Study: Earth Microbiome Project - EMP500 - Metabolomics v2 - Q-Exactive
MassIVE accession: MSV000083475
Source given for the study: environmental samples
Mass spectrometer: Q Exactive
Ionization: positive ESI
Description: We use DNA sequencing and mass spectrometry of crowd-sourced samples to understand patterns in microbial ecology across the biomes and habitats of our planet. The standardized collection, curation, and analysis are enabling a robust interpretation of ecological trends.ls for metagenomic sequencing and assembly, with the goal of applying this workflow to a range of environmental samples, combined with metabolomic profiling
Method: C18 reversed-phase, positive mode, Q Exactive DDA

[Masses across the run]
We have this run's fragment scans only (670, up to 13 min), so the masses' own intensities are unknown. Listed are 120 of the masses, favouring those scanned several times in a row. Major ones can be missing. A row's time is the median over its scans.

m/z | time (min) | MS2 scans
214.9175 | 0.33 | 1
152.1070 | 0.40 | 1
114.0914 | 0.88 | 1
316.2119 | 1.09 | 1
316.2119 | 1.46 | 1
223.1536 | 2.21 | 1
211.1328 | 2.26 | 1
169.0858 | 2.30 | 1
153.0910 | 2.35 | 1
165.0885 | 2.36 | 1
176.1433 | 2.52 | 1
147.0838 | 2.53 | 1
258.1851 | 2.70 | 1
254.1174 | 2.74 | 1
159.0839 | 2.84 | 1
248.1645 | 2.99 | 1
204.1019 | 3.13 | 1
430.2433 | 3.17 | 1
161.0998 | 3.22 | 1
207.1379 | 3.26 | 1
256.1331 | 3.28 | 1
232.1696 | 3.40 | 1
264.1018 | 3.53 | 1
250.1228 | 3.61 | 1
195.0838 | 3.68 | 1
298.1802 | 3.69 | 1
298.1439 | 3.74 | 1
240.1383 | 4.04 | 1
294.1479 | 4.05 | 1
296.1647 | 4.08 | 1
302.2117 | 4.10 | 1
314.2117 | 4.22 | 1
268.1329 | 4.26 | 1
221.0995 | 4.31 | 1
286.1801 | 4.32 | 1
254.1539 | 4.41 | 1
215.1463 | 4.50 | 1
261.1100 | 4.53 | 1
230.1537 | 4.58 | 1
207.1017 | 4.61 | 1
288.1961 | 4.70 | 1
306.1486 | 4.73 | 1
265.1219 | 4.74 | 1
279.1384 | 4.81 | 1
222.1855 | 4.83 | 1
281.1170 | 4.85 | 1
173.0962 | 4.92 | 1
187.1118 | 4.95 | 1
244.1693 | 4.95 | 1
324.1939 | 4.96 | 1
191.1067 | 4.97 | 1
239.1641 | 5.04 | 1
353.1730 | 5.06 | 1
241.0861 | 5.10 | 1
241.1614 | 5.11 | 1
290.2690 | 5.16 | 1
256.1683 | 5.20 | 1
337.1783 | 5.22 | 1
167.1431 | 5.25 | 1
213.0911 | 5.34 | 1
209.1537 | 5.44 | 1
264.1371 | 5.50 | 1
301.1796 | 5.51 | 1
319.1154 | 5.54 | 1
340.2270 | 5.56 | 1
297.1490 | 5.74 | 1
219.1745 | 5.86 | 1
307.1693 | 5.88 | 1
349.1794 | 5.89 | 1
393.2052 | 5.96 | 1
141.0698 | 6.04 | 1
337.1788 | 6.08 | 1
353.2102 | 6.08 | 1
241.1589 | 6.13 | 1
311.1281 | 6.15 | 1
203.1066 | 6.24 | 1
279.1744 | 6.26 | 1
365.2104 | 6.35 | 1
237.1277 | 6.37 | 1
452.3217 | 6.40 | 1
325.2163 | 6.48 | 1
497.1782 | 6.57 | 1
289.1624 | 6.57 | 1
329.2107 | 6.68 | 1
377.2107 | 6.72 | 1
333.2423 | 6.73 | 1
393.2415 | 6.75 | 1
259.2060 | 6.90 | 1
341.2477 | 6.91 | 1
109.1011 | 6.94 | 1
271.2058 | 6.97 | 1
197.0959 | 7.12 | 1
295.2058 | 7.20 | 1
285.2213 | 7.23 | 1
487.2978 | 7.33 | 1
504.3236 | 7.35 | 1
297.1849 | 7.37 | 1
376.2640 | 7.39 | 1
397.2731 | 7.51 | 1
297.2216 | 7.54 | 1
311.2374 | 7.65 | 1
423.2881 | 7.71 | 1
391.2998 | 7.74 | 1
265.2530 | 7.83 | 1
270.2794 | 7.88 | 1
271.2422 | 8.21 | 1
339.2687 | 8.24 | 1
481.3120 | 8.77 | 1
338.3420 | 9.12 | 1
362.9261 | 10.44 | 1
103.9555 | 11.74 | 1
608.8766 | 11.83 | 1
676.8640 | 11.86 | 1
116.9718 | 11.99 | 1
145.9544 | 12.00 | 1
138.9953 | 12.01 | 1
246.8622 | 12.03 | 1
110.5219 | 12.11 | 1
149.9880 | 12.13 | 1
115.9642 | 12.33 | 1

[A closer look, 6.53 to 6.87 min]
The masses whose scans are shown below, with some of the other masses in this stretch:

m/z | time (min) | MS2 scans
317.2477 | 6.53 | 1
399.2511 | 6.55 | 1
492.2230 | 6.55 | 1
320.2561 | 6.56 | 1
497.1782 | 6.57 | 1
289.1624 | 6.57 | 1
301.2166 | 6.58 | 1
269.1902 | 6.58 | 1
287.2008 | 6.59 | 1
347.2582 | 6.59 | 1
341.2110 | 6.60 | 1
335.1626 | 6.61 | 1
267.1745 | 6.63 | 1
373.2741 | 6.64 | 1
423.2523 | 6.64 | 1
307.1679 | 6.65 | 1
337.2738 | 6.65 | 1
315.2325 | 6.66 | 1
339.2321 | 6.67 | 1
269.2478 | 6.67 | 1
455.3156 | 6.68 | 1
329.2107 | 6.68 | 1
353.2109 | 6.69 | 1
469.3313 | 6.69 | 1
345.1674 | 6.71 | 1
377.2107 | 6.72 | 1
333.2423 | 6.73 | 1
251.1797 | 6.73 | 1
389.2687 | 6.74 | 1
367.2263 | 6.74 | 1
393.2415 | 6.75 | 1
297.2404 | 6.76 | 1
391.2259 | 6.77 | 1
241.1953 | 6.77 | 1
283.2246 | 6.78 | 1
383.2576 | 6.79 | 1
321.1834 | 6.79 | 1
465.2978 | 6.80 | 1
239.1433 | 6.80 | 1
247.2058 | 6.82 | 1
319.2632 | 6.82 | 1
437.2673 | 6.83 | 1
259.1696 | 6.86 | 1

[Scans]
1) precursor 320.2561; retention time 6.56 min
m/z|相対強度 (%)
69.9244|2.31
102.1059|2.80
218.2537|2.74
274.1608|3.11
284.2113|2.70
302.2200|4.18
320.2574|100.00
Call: Ion formula C18H35NNaO2+; adduct and structure open. This ion alone may not settle the call.

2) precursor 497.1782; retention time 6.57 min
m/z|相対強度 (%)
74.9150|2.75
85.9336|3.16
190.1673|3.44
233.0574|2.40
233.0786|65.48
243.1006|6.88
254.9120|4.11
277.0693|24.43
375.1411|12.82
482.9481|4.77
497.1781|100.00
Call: Ion formula probably C25H30NaO9+. Confidence 0.80.
Peak assignments: m/z 233.0786 C11H14NaO4+ | m/z 243.1006 C15H15O3+ | m/z 277.0693 C12H14NaO6+ | m/z 375.1411 C18H24NaO7+ | m/z 497.1781 C25H30NaO9+ (precursor)

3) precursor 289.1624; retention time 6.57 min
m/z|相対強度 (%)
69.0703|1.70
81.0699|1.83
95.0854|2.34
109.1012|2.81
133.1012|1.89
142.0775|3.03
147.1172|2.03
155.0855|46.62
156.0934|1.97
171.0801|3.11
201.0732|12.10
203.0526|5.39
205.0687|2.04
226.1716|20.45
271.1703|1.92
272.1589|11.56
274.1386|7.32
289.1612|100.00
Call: Ion formula probably C18H25OS+. This ion alone may not settle the call. Confidence 0.59.
Peak assignments: m/z 95.0854 C7H11+ | m/z 109.1012 C8H13+ | m/z 133.1012 C10H13+ | m/z 147.1172 C11H15+ | m/z 155.0855 C12H11+ | m/z 171.0801 C12H11O+ | m/z 201.0732 C13H13S+ (loss of C5H12O) | m/z 203.0526 C12H11OS+ (loss of C6H14) | m/z 205.0687 C12H13OS+ (loss of C6H12) | m/z 226.1716 C17H22+• | m/z 272.1589 C18H24S+• | m/z 274.1386 C17H22OS+• | m/z 289.1612 C18H25OS+ (precursor)

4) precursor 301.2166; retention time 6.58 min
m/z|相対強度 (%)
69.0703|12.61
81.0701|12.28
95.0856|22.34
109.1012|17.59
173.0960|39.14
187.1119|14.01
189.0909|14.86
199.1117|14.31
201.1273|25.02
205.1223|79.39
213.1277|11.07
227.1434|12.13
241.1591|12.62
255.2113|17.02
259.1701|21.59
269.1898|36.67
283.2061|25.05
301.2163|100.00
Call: Ion formula C20H29O2+; adduct and structure open. Confidence 1.00.
Peak assignments: m/z 69.0703 C5H9+ | m/z 81.0701 C6H9+ | m/z 95.0856 C7H11+ | m/z 109.1012 C8H13+ | m/z 173.0960 C12H13O+ | m/z 187.1119 C13H15O+ | m/z 189.0909 C12H13O2+ | m/z 199.1117 C14H15O+ | m/z 201.1273 C14H17O+ | m/z 205.1223 C13H17O2+ (loss of C7H12) | m/z 213.1277 C15H17O+ (loss of C5H12O) | m/z 227.1434 C16H19O+ (loss of C4H10O) | m/z 241.1591 C17H21O+ (loss of C3H8O) | m/z 255.2113 C19H27+ (loss of CH2O2) | m/z 259.1701 C17H23O2+ (loss of C3H6) | m/z 269.1898 C19H25O+ (loss of CH4O) | m/z 283.2061 C20H27O+ (loss of H2O) | m/z 301.2163 C20H29O2+ (precursor)

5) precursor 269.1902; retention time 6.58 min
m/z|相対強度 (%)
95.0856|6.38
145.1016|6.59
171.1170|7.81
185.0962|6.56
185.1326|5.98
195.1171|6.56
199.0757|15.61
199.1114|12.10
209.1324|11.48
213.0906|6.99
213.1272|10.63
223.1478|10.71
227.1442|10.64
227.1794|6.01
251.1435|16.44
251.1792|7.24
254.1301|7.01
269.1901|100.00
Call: Ion formula probably C19H25O+. Confidence 0.62.
Possible structures for C19H24O [M+H]+ (probability): CC12CCC3C(=CC=C4CCCCC43C)C1=CC(=O)C2: 14% | CC12CCC3C(=CC=C4C=CCCC43C)C1CCC2=O: 5% | something else: 81%
Peak assignments: m/z 95.0856 C7H11+ | m/z 145.1016 C11H13+ | m/z 171.1170 C13H15+ (loss of C6H10O) | m/z 185.0962 C13H13O+ (loss of C6H12) | m/z 185.1326 C14H17+ (loss of C5H8O) | m/z 195.1171 C15H15+ (loss of C4H10O) | m/z 199.1114 C14H15O+ (loss of C5H10) | m/z 209.1324 C16H17+ (loss of C3H8O) | m/z 213.1272 C15H17O+ (loss of C4H8) | m/z 223.1478 C17H19+ (loss of C2H6O) | m/z 227.1794 C17H23+ (loss of C2H2O) | m/z 251.1792 C19H23+ (loss of H2O) | m/z 269.1901 C19H25O+ (precursor)

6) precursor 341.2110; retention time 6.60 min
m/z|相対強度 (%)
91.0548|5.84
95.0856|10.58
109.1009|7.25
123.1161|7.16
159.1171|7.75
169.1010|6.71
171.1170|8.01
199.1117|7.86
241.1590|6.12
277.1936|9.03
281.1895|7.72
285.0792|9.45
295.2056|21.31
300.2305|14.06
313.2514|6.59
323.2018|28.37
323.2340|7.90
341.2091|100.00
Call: Ion formula C22H29O3+; adduct and structure open. Confidence 0.99.
Possible structures for C22H30O4 [M+H-H2O]+ (probability): Indoxamycin B, CC=C(C)C1OC2C(C)=CC(C=CC(=O)O)(CO)C3C(C)=CC1(C)C23C: 4% | Indoxamycin F, C=C1C(O)C(C)(C=CC(=O)O)C2C(C)=CC3(C)C(C(C)=CC)OC1C23C: 4% | Indoxamycin C, CC=C(C)C1OC2C(CO)=CC(C)(C=CC(=O)O)C3C(C)=CC1(C)C23C: 4% | something else: 88%
Peak assignments: m/z 91.0548 C7H7+ | m/z 95.0856 C7H11+ | m/z 109.1009 C8H13+ | m/z 123.1161 C9H15+ | m/z 159.1171 C12H15+ | m/z 169.1010 C13H13+ | m/z 171.1170 C13H15+ | m/z 199.1117 C14H15O+ | m/z 241.1590 C17H21O+ | m/z 281.1895 C20H25O+ (loss of C2H4O2) | m/z 295.2056 C21H27O+ (loss of CH2O2) | m/z 341.2091 C22H29O3+ (precursor)

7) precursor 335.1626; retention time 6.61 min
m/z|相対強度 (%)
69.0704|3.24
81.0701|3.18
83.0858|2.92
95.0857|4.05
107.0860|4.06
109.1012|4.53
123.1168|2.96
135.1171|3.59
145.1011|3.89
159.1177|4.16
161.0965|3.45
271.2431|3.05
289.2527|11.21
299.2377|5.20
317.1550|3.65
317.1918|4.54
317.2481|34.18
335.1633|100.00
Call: Ion formula probably C20H24NaO3+. This ion alone may not settle the call.

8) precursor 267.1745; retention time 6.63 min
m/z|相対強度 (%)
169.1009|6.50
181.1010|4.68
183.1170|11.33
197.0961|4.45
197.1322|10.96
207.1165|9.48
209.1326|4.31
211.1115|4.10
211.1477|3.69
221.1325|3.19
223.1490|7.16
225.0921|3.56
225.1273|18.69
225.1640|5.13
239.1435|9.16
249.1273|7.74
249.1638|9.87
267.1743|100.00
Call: Ion formula C19H23O+; adduct and structure open. Confidence 1.00.
Peak assignments: m/z 169.1009 C13H13+ (loss of C6H10O) | m/z 181.1010 C14H13+ (loss of C5H10O) | m/z 183.1170 C14H15+ (loss of C5H8O) | m/z 197.0961 C14H13O+ (loss of C5H10) | m/z 197.1322 C15H17+ (loss of C4H6O) | m/z 207.1165 C16H15+ (loss of C3H8O) | m/z 209.1326 C16H17+ (loss of C3H6O) | m/z 211.1115 C15H15O+ (loss of C4H8) | m/z 211.1477 C16H19+ (loss of C3H4O) | m/z 221.1325 C17H17+ (loss of C2H6O) | m/z 223.1490 C17H19+ (loss of C2H4O) | m/z 225.1273 C16H17O+ (loss of C3H6) | m/z 225.1640 C17H21+ (loss of C2H2O) | m/z 239.1435 C17H19O+ (loss of C2H4) | m/z 249.1638 C19H21+ (loss of H2O) | m/z 267.1743 C19H23O+ (precursor)

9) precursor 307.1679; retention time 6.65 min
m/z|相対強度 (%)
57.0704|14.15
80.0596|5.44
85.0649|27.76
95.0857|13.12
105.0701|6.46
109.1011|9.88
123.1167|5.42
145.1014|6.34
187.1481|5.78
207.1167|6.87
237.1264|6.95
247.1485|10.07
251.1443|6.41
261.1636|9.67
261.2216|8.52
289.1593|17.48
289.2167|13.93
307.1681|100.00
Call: Ion formula probably C19H24NaO2+. This ion alone may not settle the call. Confidence 0.57.
Peak assignments: m/z 57.0704 C4H9+ | m/z 85.0649 C5H9O+ | m/z 95.0857 C7H11+ | m/z 105.0701 C8H9+ | m/z 109.1011 C8H13+ | m/z 123.1167 C9H15+ | m/z 145.1014 C11H13+ | m/z 187.1481 C14H19+ | m/z 207.1167 C16H15+ | m/z 237.1264 C17H17O+ | m/z 247.1485 C19H19+ | m/z 307.1681 C19H24NaO2+ (precursor)

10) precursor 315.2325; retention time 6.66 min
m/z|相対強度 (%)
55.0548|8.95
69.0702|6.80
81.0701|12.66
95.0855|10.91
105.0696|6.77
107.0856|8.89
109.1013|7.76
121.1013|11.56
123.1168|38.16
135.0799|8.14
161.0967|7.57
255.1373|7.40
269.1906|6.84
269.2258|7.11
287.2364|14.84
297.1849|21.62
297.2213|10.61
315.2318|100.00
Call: Ion formula probably C21H31O2+. Confidence 0.87.
Peak assignments: m/z 55.0548 C4H7+ | m/z 69.0702 C5H9+ | m/z 81.0701 C6H9+ | m/z 95.0855 C7H11+ | m/z 105.0696 C8H9+ | m/z 107.0856 C8H11+ | m/z 109.1013 C8H13+ | m/z 121.1013 C9H13+ | m/z 123.1168 C9H15+ | m/z 135.0799 C9H11O+ | m/z 161.0967 C11H13O+ | m/z 269.1906 C19H25O+ (loss of C2H6O) | m/z 269.2258 C20H29+ (loss of CH2O2) | m/z 287.2364 C20H31O+ (loss of CO) | m/z 297.2213 C21H29O+ (loss of H2O) | m/z 315.2318 C21H31O2+ (precursor)

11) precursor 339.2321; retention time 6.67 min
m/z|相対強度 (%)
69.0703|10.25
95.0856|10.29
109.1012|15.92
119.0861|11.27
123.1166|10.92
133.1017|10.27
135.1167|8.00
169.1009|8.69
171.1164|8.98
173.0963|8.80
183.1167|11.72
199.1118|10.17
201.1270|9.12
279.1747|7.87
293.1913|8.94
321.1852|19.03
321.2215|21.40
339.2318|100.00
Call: Ion formula probably C23H31O2+. Confidence 0.87.
Peak assignments: m/z 69.0703 C5H9+ | m/z 95.0856 C7H11+ | m/z 109.1012 C8H13+ | m/z 119.0861 C9H11+ | m/z 123.1166 C9H15+ | m/z 133.1017 C10H13+ | m/z 135.1167 C10H15+ | m/z 169.1009 C13H13+ | m/z 171.1164 C13H15+ | m/z 173.0963 C12H13O+ | m/z 183.1167 C14H15+ | m/z 199.1118 C14H15O+ | m/z 201.1270 C14H17O+ | m/z 279.1747 C20H23O+ (loss of C3H8O) | m/z 321.2215 C23H29O+ (loss of H2O) | m/z 339.2318 C23H31O2+ (precursor)

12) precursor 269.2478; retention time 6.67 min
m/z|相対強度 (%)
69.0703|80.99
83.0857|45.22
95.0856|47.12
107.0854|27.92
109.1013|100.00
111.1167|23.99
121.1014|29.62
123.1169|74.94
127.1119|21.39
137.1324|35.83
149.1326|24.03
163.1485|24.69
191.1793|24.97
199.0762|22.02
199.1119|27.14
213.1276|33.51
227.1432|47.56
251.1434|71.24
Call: Likely formula C17H32O2 ([M+H]+, ion C17H33O2+). Confidence 0.88.
Peak assignments: m/z 69.0703 C5H9+ | m/z 83.0857 C6H11+ | m/z 95.0856 C7H11+ | m/z 107.0854 C8H11+ | m/z 109.1013 C8H13+ | m/z 111.1167 C8H15+ | m/z 121.1014 C9H13+ | m/z 123.1169 C9H15+ | m/z 127.1119 C8H15O+ | m/z 137.1324 C10H17+ | m/z 191.1793 C14H23+

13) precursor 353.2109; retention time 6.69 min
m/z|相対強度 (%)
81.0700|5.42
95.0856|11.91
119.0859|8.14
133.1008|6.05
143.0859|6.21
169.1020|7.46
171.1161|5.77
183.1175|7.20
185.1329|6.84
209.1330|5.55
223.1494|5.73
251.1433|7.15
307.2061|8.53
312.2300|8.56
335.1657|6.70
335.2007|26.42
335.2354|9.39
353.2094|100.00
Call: Ion formula C23H29O3+; adduct and structure open. Confidence 0.98.
Possible structures for C23H32O5 [M+H-2H2O]+ (probability): CC12CCC(O)CC1CCC1C2CC(=O)C2(C)C(C3=CC(=O)OC3)CCC12O: 18% | cannogenin, CC12CCC3C(CCC4CC(O)CCC43C=O)C1(O)CCC2C1=CC(=O)OC1: 7% | something else: 75%
Peak assignments: m/z 81.0700 C6H9+ | m/z 95.0856 C7H11+ | m/z 119.0859 C9H11+ | m/z 133.1008 C10H13+ | m/z 143.0859 C11H11+ | m/z 169.1020 C13H13+ | m/z 171.1161 C13H15+ | m/z 183.1175 C14H15+ | m/z 185.1329 C14H17+ | m/z 209.1330 C16H17+ | m/z 251.1433 C18H19O+ | m/z 307.2061 C22H27O+ (loss of CH2O2) | m/z 335.2007 C23H27O2+ (loss of H2O) | m/z 353.2094 C23H29O3+ (precursor)

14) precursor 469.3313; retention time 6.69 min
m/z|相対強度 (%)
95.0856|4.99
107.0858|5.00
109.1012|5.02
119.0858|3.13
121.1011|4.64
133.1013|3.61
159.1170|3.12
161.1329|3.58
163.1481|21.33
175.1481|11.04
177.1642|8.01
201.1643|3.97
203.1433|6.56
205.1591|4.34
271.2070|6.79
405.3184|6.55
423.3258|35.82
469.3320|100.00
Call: Tentatively 3-oxoglycyrrhetinic acid, CC1(C(=O)O)CCC2(C)CCC3(C)C(=CC(=O)C4C5(C)CCC(=O)C(C)(C)C5CCC43C)C2C1 (C30H44O4, [M+H]+). Confidence 0.61.
Possible structures for C30H44O4 [M+H]+ (probability): 3-oxoglycyrrhetinic acid, CC1(C(=O)O)CCC2(C)CCC3(C)C(=CC(=O)C4C5(C)CCC(=O)C(C)(C)C5CCC43C)C2C1: 61% | CC1CCC2(C(=O)O)CCC3(C)C(C(=O)C=C4C5(C)CCC(=O)C(C)(C)C5CCC43C)C2C1C: 11% | CC1(C)CCC2(C(=O)O)CCC3(C)C(C(=O)CC4C5(C)C=CC(=O)C(C)(C)C5CCC43C)C2C1: 11% | CC1(C)CCC2(C(=O)O)CCC3(C)C(C(=O)C=C4C5(C)CC6OC6C(C)(C)C5CCC43C)C2C1: 6% | something else: 11%
Peak assignments: m/z 95.0856 C7H11+ | m/z 107.0858 C8H11+ | m/z 109.1012 C8H13+ | m/z 119.0858 C9H11+ | m/z 121.1011 C9H13+ | m/z 133.1013 C10H13+ | m/z 159.1170 C12H15+ | m/z 161.1329 C12H17+ | m/z 163.1481 C12H19+ | m/z 175.1481 C13H19+ | m/z 177.1642 C13H21+ | m/z 201.1643 C15H21+ | m/z 203.1433 C14H19O+ | m/z 205.1591 C14H21O+ | m/z 423.3258 C29H43O2+ (loss of CH2O2) | m/z 469.3320 C30H45O4+ (precursor)

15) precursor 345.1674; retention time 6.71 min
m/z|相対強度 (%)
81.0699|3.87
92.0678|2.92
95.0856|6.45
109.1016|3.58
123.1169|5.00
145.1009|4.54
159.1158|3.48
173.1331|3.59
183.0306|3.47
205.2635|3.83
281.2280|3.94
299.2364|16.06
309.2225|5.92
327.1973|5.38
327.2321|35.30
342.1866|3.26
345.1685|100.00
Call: Ion formula probably C18H26NaO5+. This ion alone may not settle the call.

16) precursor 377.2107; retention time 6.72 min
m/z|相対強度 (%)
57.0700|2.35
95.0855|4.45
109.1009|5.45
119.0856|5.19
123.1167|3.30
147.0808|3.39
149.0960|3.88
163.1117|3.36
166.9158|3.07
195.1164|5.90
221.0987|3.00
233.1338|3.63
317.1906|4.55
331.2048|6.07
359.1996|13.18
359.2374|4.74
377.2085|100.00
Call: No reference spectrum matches. Ranked ion formulas (unconfirmed): C25H29O3+, score 0.79; C17H33N2O5S+, score 0.21. Under C25H29O3+: assigned ions: 359.1996 C25H27O2+, 331.2048 C24H27O+, 317.1906 C23H25O+, 195.1164 C15H15+, 163.1117 C11H15O+, 149.0960 C10H13O+, 147.0808 C10H11O+, 123.1167 C9H15+, 119.0856 C9H11+, 109.1009 C8H13+, 95.0855 C7H11+, 57.0700 C4H9+. Mass differences fit H2O to 359.1996, CH2O2 to 331.2048, C2H4O2 to 317.1906.

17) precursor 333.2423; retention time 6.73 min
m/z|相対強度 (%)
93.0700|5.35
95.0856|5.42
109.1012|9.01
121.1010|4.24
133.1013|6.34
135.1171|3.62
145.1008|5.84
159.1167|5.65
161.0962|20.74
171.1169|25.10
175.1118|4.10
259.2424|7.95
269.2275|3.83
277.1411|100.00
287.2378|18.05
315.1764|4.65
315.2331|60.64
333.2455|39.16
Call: Ion formula C21H33O3+; adduct and structure open. Confidence 1.00.
Possible structures for C21H32O3 [M+H]+ (probability): 21-Hydroxypregnenolone, CC12CCC(O)CC1=CCC1C2CCC2(C)C(C(=O)CO)CCC12: 43% | something else: 57%
Peak assignments: m/z 93.0700 C7H9+ | m/z 95.0856 C7H11+ | m/z 109.1012 C8H13+ | m/z 121.1010 C9H13+ | m/z 133.1013 C10H13+ | m/z 145.1008 C11H13+ | m/z 159.1167 C12H15+ | m/z 161.0962 C11H13O+ | m/z 171.1169 C13H15+ | m/z 175.1118 C12H15O+ | m/z 259.2424 C19H31+ (loss of C2H2O3) | m/z 287.2378 C20H31O+ (loss of CH2O2) | m/z 315.2331 C21H31O2+ (loss of H2O) | m/z 333.2455 C21H33O3+ (precursor)

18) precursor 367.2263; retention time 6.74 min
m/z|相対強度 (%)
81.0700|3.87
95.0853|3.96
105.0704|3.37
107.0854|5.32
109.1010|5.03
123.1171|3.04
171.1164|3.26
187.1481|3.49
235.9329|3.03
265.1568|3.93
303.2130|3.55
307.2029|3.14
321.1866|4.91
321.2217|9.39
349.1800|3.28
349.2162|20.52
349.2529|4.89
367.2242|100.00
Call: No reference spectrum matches. Ranked ion formulas (unconfirmed): C24H31O3+, score 0.95. Under C24H31O3+: assigned ions: 349.2162 C24H29O2+, 321.2217 C23H29O+, 187.1481 C14H19+, 171.1164 C13H15+, 123.1171 C9H15+, 109.1010 C8H13+, 107.0854 C8H11+, 105.0704 C8H9+, 95.0853 C7H11+, 81.0700 C6H9+. Mass differences fit H2O to 349.2162, CH2O2 to 321.2217.

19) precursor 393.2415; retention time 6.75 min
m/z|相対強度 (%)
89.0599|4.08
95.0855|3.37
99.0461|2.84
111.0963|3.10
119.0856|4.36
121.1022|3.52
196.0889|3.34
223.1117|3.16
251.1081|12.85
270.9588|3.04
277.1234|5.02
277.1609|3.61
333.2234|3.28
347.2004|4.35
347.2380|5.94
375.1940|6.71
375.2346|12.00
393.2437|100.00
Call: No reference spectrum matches. Formula: undetermined. Mass differences fit C2H6O to 347.2004. Fragments with one fitting formula: 119.0856 C9H11+, 95.0855 C7H11+, 89.0599 C4H9O2+. Possible markers: 89.0599 (polyethylene glycol unit).

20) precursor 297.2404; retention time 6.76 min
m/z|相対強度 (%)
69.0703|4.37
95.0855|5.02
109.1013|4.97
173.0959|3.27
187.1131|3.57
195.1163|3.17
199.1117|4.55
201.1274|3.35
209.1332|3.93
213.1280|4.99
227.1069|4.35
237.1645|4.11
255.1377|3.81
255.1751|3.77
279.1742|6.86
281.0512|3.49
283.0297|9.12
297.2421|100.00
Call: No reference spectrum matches. Formula: undetermined. Fragments with one fitting formula: 95.0855 C7H11+, 69.0703 C5H9+.

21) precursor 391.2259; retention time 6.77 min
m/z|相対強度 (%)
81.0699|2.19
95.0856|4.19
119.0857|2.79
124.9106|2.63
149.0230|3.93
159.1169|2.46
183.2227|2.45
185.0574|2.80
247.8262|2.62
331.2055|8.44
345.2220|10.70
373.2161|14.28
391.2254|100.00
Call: Ion formula probably C26H31O3+. This scan alone may not settle the call. Confidence 0.65.
Peak assignments: m/z 81.0699 C6H9+ | m/z 95.0856 C7H11+ | m/z 119.0857 C9H11+ | m/z 149.0230 C8H5O3+ | m/z 159.1169 C12H15+ | m/z 331.2055 C24H27O+ (loss of C2H4O2) | m/z 345.2220 C25H29O+ (loss of CH2O2) | m/z 373.2161 C26H29O2+ (loss of H2O) | m/z 391.2254 C26H31O3+ (precursor)

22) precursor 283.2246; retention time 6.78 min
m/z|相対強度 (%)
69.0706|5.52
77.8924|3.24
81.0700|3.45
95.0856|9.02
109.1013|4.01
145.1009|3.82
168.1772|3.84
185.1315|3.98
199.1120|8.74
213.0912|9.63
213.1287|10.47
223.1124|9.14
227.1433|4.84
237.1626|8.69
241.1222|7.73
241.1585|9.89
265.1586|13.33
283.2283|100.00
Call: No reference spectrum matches. Formula: undetermined. Fragments with one fitting formula: 81.0700 C6H9+.

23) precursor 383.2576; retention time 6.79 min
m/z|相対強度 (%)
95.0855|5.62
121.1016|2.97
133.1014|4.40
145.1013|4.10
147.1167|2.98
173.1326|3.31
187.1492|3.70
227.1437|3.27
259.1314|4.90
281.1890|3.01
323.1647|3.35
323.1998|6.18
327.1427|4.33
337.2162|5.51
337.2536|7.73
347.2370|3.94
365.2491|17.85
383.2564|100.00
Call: Ion formula C25H35O3+; adduct and structure open. Confidence 1.00.
Possible structures for C25H36O4 [M+H-H2O]+ (probability): Ophiobolin A, CC(C)=CC1CC(C)C2(CCC3(C)CC4C(C(=O)CC4(C)O)C(C=O)=CCC32)O1: 16% | something else: 84%
Peak assignments: m/z 95.0855 C7H11+ | m/z 121.1016 C9H13+ | m/z 133.1014 C10H13+ | m/z 145.1013 C11H13+ | m/z 147.1167 C11H15+ | m/z 173.1326 C13H17+ | m/z 227.1437 C16H19O+ | m/z 281.1890 C20H25O+ | m/z 323.1998 C22H27O2+ (loss of C3H8O) | m/z 337.2162 C23H29O2+ (loss of C2H6O) | m/z 337.2536 C24H33O+ (loss of CH2O2) | m/z 347.2370 C25H31O+ (loss of 2 H2O) | m/z 383.2564 C25H35O3+ (precursor)

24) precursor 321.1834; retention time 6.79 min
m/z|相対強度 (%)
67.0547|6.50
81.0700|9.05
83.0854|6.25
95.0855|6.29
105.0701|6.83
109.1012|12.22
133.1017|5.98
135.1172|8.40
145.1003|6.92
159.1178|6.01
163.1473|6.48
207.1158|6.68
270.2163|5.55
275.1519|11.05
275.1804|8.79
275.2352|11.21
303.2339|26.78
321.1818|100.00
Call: Ion formula probably C20H26NaO2+. This ion alone may not settle the call.

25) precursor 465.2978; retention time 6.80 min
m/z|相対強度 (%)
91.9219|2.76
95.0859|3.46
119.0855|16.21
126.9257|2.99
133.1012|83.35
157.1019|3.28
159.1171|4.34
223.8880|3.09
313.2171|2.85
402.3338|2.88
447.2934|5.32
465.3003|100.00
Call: Ion formula probably C30H41O4+. This scan alone may not settle the call. Confidence 0.75.
Peak assignments: m/z 95.0859 C7H11+ | m/z 119.0855 C9H11+ | m/z 133.1012 C10H13+ | m/z 159.1171 C12H15+ | m/z 465.3003 C30H41O4+ (precursor)

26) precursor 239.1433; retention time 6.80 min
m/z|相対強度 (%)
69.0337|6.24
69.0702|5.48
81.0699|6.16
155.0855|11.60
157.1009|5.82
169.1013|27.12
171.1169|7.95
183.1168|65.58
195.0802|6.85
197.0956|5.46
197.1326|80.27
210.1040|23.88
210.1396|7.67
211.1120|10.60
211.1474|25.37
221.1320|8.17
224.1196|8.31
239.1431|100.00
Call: Ion formula C17H19O+; adduct and structure open. Confidence 0.93.
Peak assignments: m/z 69.0337 C4H5O+ | m/z 69.0702 C5H9+ | m/z 81.0699 C6H9+ | m/z 155.0855 C12H11+ (loss of C5H8O) | m/z 157.1009 C12H13+ (loss of C5H6O) | m/z 169.1013 C13H13+ (loss of C4H6O) | m/z 171.1169 C13H15+ (loss of C4H4O) | m/z 183.1168 C14H15+ (loss of C3H4O) | m/z 195.0802 C14H11O+ (loss of C3H8) | m/z 197.0956 C14H13O+ (loss of C3H6) | m/z 197.1326 C15H17+ (loss of C2H2O) | m/z 210.1040 C15H14O+• | m/z 211.1120 C15H15O+ (loss of C2H4) | m/z 211.1474 C16H19+ (loss of CO) | m/z 221.1320 C17H17+ (loss of H2O) | m/z 224.1196 C16H16O+• | m/z 239.1431 C17H19O+ (precursor)

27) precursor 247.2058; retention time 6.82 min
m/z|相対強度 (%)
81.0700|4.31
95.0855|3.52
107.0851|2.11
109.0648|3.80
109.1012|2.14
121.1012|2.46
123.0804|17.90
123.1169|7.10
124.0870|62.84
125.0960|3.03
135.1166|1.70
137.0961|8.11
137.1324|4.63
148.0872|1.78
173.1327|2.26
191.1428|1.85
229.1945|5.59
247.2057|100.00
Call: Ion formula C17H27O+; adduct and structure open.

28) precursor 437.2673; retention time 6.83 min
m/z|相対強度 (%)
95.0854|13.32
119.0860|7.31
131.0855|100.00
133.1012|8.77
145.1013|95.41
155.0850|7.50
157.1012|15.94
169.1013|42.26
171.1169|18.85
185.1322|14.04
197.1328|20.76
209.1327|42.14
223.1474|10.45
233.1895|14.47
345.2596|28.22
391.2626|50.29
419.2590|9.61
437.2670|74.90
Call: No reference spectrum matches. Ranked ion formulas (unconfirmed): C28H37O4+, score 0.74; C20H41N2O6S+, score 0.09. Under C28H37O4+: assigned product ions: 419.2590 C28H35O3+, 391.2626 C27H35O2+, 233.1895 C16H25O+, 223.1474 C17H19+, 209.1327 C16H17+, 197.1328 C15H17+, 185.1322 C14H17+, 171.1169 C13H15+, 169.1013 C13H13+, 157.1012 C12H13+, 155.0850 C12H11+, 145.1013 C11H13+, 133.1012 C10H13+, 131.0855 C10H11+, 119.0860 C9H11+, 95.0854 C7H11+. Mass differences fit CH2O2 to 391.2626.

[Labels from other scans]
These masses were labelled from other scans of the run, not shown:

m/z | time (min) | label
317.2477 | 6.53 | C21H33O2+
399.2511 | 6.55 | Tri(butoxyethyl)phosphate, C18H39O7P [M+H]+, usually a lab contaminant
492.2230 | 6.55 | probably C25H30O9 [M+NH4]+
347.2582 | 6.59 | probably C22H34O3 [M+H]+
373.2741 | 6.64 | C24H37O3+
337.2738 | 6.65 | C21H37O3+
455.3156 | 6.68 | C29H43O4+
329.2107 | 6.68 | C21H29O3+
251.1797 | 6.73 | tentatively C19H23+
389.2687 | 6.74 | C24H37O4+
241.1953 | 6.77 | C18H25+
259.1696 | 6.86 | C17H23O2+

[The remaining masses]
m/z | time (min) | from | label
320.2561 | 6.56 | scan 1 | probably C18H35NNaO2+
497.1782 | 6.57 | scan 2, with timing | probably [M+Na]+ of the molecule that gives 492.2230 (C25H30O9)
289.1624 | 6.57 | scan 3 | tentatively C18H25OS+
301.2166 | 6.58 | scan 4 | C20H29O2+
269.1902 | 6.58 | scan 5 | tentatively C19H25O+
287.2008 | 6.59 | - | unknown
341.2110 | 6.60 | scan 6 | C22H29O3+
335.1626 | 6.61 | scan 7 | tentatively C20H24NaO3+
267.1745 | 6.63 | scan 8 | C19H23O+
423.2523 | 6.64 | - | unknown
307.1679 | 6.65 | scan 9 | tentatively C19H24NaO2+
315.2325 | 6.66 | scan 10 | tentatively C21H31O2+
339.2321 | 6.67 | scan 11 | tentatively C23H31O2+
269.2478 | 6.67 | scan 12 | probably C17H32O2 [M+H]+
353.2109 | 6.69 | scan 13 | C23H29O3+
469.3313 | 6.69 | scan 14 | tentatively 3-oxoglycyrrhetinic acid, C30H44O4 [M+H]+
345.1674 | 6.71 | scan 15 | tentatively C18H26NaO5+
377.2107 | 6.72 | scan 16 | unknown
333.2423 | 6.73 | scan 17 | C21H33O3+
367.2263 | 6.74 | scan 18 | unknown
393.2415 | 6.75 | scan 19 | unknown
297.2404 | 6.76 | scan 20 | unknown
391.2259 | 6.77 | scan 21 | tentatively C26H31O3+
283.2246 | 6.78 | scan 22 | unknown
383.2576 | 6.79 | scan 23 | C25H35O3+
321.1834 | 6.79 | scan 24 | tentatively C20H26NaO2+
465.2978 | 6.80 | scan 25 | tentatively C30H41O4+
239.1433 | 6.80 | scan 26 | C17H19O+
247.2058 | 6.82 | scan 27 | probably C17H27O+
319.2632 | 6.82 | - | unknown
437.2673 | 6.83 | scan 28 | unknown

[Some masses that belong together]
- At 6.55 min, 2 masses probably come from one molecule, C25H30O9: 492.2230 [M+NH4]+ and 497.1782 [M+Na]+.